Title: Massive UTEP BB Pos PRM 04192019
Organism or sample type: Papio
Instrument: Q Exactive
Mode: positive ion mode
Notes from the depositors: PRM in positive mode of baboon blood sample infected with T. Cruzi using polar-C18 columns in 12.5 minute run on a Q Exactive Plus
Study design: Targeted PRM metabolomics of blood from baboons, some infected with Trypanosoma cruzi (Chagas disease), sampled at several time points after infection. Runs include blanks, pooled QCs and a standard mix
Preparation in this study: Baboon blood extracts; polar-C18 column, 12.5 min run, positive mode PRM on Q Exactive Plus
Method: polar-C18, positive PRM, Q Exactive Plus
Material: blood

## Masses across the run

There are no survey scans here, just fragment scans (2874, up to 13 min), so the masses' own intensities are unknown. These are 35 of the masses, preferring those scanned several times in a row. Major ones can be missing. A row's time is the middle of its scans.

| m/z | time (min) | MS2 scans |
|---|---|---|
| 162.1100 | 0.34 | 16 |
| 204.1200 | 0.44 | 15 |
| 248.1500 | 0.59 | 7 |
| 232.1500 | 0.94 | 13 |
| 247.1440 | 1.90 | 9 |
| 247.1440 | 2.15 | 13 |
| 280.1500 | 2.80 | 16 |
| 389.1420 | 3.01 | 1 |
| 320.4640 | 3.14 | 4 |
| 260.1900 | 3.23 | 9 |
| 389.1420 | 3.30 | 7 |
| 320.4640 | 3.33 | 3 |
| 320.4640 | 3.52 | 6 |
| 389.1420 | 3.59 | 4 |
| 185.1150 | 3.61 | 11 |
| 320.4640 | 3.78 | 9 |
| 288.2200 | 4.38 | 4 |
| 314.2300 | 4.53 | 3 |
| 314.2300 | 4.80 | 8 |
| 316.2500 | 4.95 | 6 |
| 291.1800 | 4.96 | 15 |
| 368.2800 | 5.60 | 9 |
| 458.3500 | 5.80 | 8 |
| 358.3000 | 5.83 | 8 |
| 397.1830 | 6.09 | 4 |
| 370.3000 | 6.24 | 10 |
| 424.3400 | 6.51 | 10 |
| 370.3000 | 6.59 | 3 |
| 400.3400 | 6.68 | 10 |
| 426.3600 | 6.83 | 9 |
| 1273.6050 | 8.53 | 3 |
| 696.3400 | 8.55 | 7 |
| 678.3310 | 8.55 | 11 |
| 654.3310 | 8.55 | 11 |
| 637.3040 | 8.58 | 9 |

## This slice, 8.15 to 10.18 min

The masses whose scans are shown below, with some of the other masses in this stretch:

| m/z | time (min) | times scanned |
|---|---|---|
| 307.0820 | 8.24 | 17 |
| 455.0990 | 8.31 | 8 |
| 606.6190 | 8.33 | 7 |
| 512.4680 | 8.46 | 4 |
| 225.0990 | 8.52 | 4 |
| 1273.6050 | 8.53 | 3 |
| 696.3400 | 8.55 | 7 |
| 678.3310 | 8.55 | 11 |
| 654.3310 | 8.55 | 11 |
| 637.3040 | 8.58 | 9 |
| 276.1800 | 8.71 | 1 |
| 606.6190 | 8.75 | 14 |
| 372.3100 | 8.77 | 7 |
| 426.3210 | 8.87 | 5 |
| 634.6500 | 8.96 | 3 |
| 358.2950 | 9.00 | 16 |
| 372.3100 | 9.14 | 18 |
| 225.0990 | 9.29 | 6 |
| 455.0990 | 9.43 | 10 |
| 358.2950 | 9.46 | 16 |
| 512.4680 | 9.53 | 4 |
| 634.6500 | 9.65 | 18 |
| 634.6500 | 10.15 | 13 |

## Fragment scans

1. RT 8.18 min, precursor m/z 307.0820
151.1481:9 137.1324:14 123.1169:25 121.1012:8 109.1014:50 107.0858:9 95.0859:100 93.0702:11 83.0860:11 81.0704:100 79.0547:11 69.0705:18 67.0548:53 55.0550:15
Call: Candidate ion formulas, none certain: C15H15O7+, score 0.65. Under C15H15O7+: assigned ions: 107.0858 C8H11+, 95.0859 C7H11+, 93.0702 C7H9+, 81.0704 C6H9+, 79.0547 C6H7+, 69.0705 C5H9+, 67.0548 C5H7+, 55.0550 C4H7+. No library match.

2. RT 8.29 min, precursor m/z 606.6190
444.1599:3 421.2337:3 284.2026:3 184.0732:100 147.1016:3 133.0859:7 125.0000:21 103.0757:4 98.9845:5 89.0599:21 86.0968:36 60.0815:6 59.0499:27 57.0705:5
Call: By mass alone: 89.0599 C4H9O2+, 86.0968 C5H12N+, 60.0815 C3H10N+, 59.0499 C3H7O+. Formula: undetermined. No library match.

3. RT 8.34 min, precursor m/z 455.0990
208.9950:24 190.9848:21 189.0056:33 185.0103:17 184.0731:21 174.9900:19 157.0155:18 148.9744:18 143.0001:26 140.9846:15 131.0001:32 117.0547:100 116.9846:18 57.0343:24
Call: By mass alone: 117.0547 C5H9O3+, 57.0343 C3H5O+. Formula: undetermined. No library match.

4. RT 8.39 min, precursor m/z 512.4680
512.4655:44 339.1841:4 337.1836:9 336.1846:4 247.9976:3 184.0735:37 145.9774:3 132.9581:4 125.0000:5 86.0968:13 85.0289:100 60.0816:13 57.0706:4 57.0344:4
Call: By mass alone: 86.0968 C5H12N+, 85.0289 C4H5O2+, 60.0816 C3H10N+. Formula: undetermined. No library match.

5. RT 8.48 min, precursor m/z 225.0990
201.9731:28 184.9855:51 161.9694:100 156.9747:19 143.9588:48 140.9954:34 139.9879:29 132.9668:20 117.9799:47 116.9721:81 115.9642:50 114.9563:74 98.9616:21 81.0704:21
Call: Reads as inorganic or metal-containing ion. A better scan would help confirm this.

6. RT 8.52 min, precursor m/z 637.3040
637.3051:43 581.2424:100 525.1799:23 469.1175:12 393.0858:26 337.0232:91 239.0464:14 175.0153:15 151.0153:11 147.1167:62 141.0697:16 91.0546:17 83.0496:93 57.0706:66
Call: Tentative composition C33H51O8P2+.
Fragment ions:
- m/z 637.3051 precursor
- m/z 581.2424 C29H43O8P2+
- m/z 525.1799 C25H35O8P2+
- m/z 469.1175 C21H27O8P2+
- m/z 393.0858 C15H23O8P2+
- m/z 175.0153 C6H8O4P+
- m/z 151.0153 C4H8O4P+
- m/z 147.1167 C11H15+
- m/z 141.0697 C11H9+
- m/z 91.0546 C7H7+
- m/z 83.0496 C5H7O+
- m/z 57.0706 C4H9+

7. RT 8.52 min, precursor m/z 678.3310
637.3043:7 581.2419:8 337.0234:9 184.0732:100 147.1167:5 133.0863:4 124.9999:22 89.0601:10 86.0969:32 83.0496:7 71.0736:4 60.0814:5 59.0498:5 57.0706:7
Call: By mass alone: 89.0601 C4H9O2+, 86.0969 C5H12N+, 60.0814 C3H10N+, 59.0498 C3H7O+, 57.0706 C4H9+. Formula: undetermined. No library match.

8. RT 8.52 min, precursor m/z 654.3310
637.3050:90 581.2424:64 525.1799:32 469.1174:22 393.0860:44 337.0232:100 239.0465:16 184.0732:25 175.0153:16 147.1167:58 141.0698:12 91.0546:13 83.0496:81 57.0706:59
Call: Tentative composition C33H54NO8P2+.
Fragment ions:
- m/z 637.3050 C33H51O8P2+
- m/z 581.2424 C29H43O8P2+
- m/z 525.1799 C25H35O8P2+
- m/z 469.1174 C21H27O8P2+
- m/z 393.0860 C15H23O8P2+
- m/z 175.0153 C6H8O4P+
- m/z 147.1167 C11H15+
- m/z 141.0698 C11H9+
- m/z 91.0546 C7H7+
- m/z 83.0496 C5H7O+
- m/z 57.0706 C4H9+

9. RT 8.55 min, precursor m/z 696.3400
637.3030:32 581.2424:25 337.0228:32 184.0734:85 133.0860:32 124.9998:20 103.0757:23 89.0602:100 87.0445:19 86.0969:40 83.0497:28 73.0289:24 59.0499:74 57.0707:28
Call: By mass alone: 89.0602 C4H9O2+, 87.0445 C4H7O2+, 86.0969 C5H12N+, 73.0289 C3H5O2+, 59.0499 C3H7O+, 57.0707 C4H9+. Candidate ion formulas, none certain: C38H50NO11+, score 0.12. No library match.

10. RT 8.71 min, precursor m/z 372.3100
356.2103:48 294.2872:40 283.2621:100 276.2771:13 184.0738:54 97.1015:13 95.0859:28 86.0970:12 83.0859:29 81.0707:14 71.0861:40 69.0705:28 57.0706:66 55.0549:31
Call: By mass alone: 97.1015 C7H13+, 95.0859 C7H11+, 86.0970 C5H12N+, 83.0859 C6H11+, 81.0707 C6H9+, 71.0861 C5H11+, 69.0705 C5H9+, 57.0706 C4H9+, 55.0549 C4H7+. Formula: undetermined. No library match.

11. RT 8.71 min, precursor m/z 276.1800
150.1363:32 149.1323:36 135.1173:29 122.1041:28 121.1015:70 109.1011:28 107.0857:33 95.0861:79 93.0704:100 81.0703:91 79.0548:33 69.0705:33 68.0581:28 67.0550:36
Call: Tentative composition C13H26NO5+.
Fragment ions:
- m/z 149.1323 C11H17+
- m/z 135.1173 C10H15+
- m/z 121.1015 C9H13+
- m/z 109.1011 C8H13+
- m/z 107.0857 C8H11+
- m/z 95.0861 C7H11+
- m/z 93.0704 C7H9+
- m/z 81.0703 C6H9+
- m/z 79.0548 C6H7+
- m/z 69.0705 C5H9+
- m/z 67.0550 C5H7+

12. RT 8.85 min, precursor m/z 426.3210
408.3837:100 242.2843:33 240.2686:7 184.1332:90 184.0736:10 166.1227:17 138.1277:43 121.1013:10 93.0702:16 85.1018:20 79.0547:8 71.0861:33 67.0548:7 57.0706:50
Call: Ion formula C24H44NO5+; adduct and structure open. A better scan would help confirm this.
Fragment ions:
- m/z 242.2843 C16H36N+
- m/z 240.2686 C16H34N+
- m/z 184.1332 C10H18NO2+
- m/z 166.1227 C10H16NO+
- m/z 138.1277 C9H16N+
- m/z 121.1013 C9H13+
- m/z 93.0702 C7H9+
- m/z 85.1018 C6H13+
- m/z 79.0547 C6H7+
- m/z 71.0861 C5H11+
- m/z 67.0548 C5H7+
- m/z 57.0706 C4H9+

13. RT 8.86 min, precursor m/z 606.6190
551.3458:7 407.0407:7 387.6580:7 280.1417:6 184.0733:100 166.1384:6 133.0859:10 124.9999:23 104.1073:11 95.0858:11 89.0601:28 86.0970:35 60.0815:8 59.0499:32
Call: By mass alone: 104.1073 C5H14NO+, 95.0858 C7H11+, 89.0601 C4H9O2+, 86.0970 C5H12N+, 60.0815 C3H10N+, 59.0499 C3H7O+. Formula: undetermined. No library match.

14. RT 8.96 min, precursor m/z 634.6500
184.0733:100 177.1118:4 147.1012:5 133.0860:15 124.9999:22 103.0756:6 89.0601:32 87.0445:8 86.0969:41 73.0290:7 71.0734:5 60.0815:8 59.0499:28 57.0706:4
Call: By mass alone: 89.0601 C4H9O2+, 87.0445 C4H7O2+, 86.0969 C5H12N+, 73.0290 C3H5O2+, 60.0815 C3H10N+, 59.0499 C3H7O+. Formula: undetermined. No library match.

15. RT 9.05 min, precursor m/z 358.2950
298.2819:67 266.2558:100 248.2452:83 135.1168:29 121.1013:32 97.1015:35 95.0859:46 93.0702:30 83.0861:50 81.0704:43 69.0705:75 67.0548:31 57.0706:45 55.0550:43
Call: Ion formula C20H40NO4+; adduct and structure open. A better scan would help confirm this.
Fragment ions:
- m/z 135.1168 C10H15+
- m/z 121.1013 C9H13+
- m/z 97.1015 C7H13+
- m/z 95.0859 C7H11+
- m/z 93.0702 C7H9+
- m/z 83.0861 C6H11+
- m/z 81.0704 C6H9+
- m/z 69.0705 C5H9+
- m/z 67.0548 C5H7+
- m/z 57.0706 C4H9+
- m/z 55.0550 C4H7+

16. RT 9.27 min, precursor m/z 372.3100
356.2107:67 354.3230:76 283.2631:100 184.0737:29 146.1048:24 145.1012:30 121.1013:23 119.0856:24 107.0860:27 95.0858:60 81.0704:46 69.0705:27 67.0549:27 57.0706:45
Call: Tentative composition C21H42NO4+. A better scan would help confirm this.
Fragment ions:
- m/z 283.2631 C18H35O2+
- m/z 145.1012 C11H13+
- m/z 121.1013 C9H13+
- m/z 119.0856 C9H11+
- m/z 107.0860 C8H11+
- m/z 95.0858 C7H11+
- m/z 81.0704 C6H9+
- m/z 69.0705 C5H9+
- m/z 67.0549 C5H7+
- m/z 57.0706 C4H9+

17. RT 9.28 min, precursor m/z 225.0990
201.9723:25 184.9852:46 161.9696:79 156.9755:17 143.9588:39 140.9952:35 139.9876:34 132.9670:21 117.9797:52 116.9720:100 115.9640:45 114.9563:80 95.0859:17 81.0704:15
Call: Reads as inorganic or metal-containing ion. A better scan would help confirm this.

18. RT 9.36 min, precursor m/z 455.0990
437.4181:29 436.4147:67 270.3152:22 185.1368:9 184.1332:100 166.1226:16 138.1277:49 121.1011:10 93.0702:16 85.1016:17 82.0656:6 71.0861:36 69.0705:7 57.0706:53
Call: By mass alone: 93.0702 C7H9+, 85.1016 C6H13+, 82.0656 C5H8N+, 71.0861 C5H11+, 69.0705 C5H9+, 57.0706 C4H9+. Formula: undetermined. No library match.

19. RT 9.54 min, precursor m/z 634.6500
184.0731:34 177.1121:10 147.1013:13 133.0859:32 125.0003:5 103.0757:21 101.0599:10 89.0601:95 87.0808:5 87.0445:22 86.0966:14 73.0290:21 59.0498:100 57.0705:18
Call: By mass alone: 89.0601 C4H9O2+, 87.0445 C4H7O2+, 86.0966 C5H12N+, 73.0290 C3H5O2+, 59.0498 C3H7O+, 57.0705 C4H9+. Formula: undetermined. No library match.

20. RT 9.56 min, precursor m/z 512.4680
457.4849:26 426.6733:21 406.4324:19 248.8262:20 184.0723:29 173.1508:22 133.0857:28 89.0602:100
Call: Tentative composition C31H62NO4+. A better scan would help confirm this.

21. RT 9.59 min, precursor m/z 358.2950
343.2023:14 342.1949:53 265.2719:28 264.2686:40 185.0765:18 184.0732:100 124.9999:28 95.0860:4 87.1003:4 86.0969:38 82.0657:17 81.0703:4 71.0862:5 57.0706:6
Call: By mass alone: 86.0969 C5H12N+, 82.0657 C5H8N+, 57.0706 C4H9+. Formula: undetermined. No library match.

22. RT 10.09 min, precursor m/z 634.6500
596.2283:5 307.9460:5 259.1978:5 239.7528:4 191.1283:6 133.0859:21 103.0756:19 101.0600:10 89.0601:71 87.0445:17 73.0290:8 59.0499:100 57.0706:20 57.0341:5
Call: By mass alone: 89.0601 C4H9O2+, 87.0445 C4H7O2+, 73.0290 C3H5O2+, 59.0499 C3H7O+, 57.0706 C4H9+, 57.0341 C3H5O+. Formula: undetermined. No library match.

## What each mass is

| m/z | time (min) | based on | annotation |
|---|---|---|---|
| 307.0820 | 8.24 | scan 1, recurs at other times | unknown (perhaps background, or a peak's tail) |
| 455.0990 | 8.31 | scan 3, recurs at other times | unknown (perhaps background, or a peak's tail) |
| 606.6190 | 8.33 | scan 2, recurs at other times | unknown (perhaps background, or a peak's tail) |
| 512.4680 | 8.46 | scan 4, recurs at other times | unknown (perhaps background, or a peak's tail) |
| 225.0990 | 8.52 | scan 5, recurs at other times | probably an inorganic or metal-containing ion (perhaps background, or a peak's tail) |
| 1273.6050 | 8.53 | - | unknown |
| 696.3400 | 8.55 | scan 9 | unknown |
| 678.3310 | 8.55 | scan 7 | unknown |
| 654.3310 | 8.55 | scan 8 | tentatively C33H54NO8P2+ |
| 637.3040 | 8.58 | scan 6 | tentatively C33H51O8P2+ |
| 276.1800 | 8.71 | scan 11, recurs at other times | tentatively C13H26NO5+ (perhaps background, or a peak's tail) |
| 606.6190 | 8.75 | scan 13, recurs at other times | unknown (perhaps background, or a peak's tail) |
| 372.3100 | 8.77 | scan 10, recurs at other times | unknown (perhaps background, or a peak's tail) |
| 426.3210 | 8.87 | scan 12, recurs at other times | probably C24H44NO5+ (perhaps background, or a peak's tail) |
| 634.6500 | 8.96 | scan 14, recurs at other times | unknown (perhaps background, or a peak's tail) |
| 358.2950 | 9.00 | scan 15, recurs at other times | probably C20H40NO4+ (perhaps background, or a peak's tail) |
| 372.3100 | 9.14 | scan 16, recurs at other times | tentatively C21H42NO4+ (perhaps background, or a peak's tail) |
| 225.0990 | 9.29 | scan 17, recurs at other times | probably an inorganic or metal-containing ion (perhaps background, or a peak's tail) |
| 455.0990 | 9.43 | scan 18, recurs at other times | unknown (perhaps background, or a peak's tail) |
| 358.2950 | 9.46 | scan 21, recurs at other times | unknown (perhaps background, or a peak's tail) |
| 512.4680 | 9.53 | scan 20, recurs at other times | tentatively C31H62NO4+ (perhaps background, or a peak's tail) |
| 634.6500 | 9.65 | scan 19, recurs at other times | unknown (perhaps background, or a peak's tail) |
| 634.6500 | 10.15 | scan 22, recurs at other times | unknown (perhaps background, or a peak's tail) |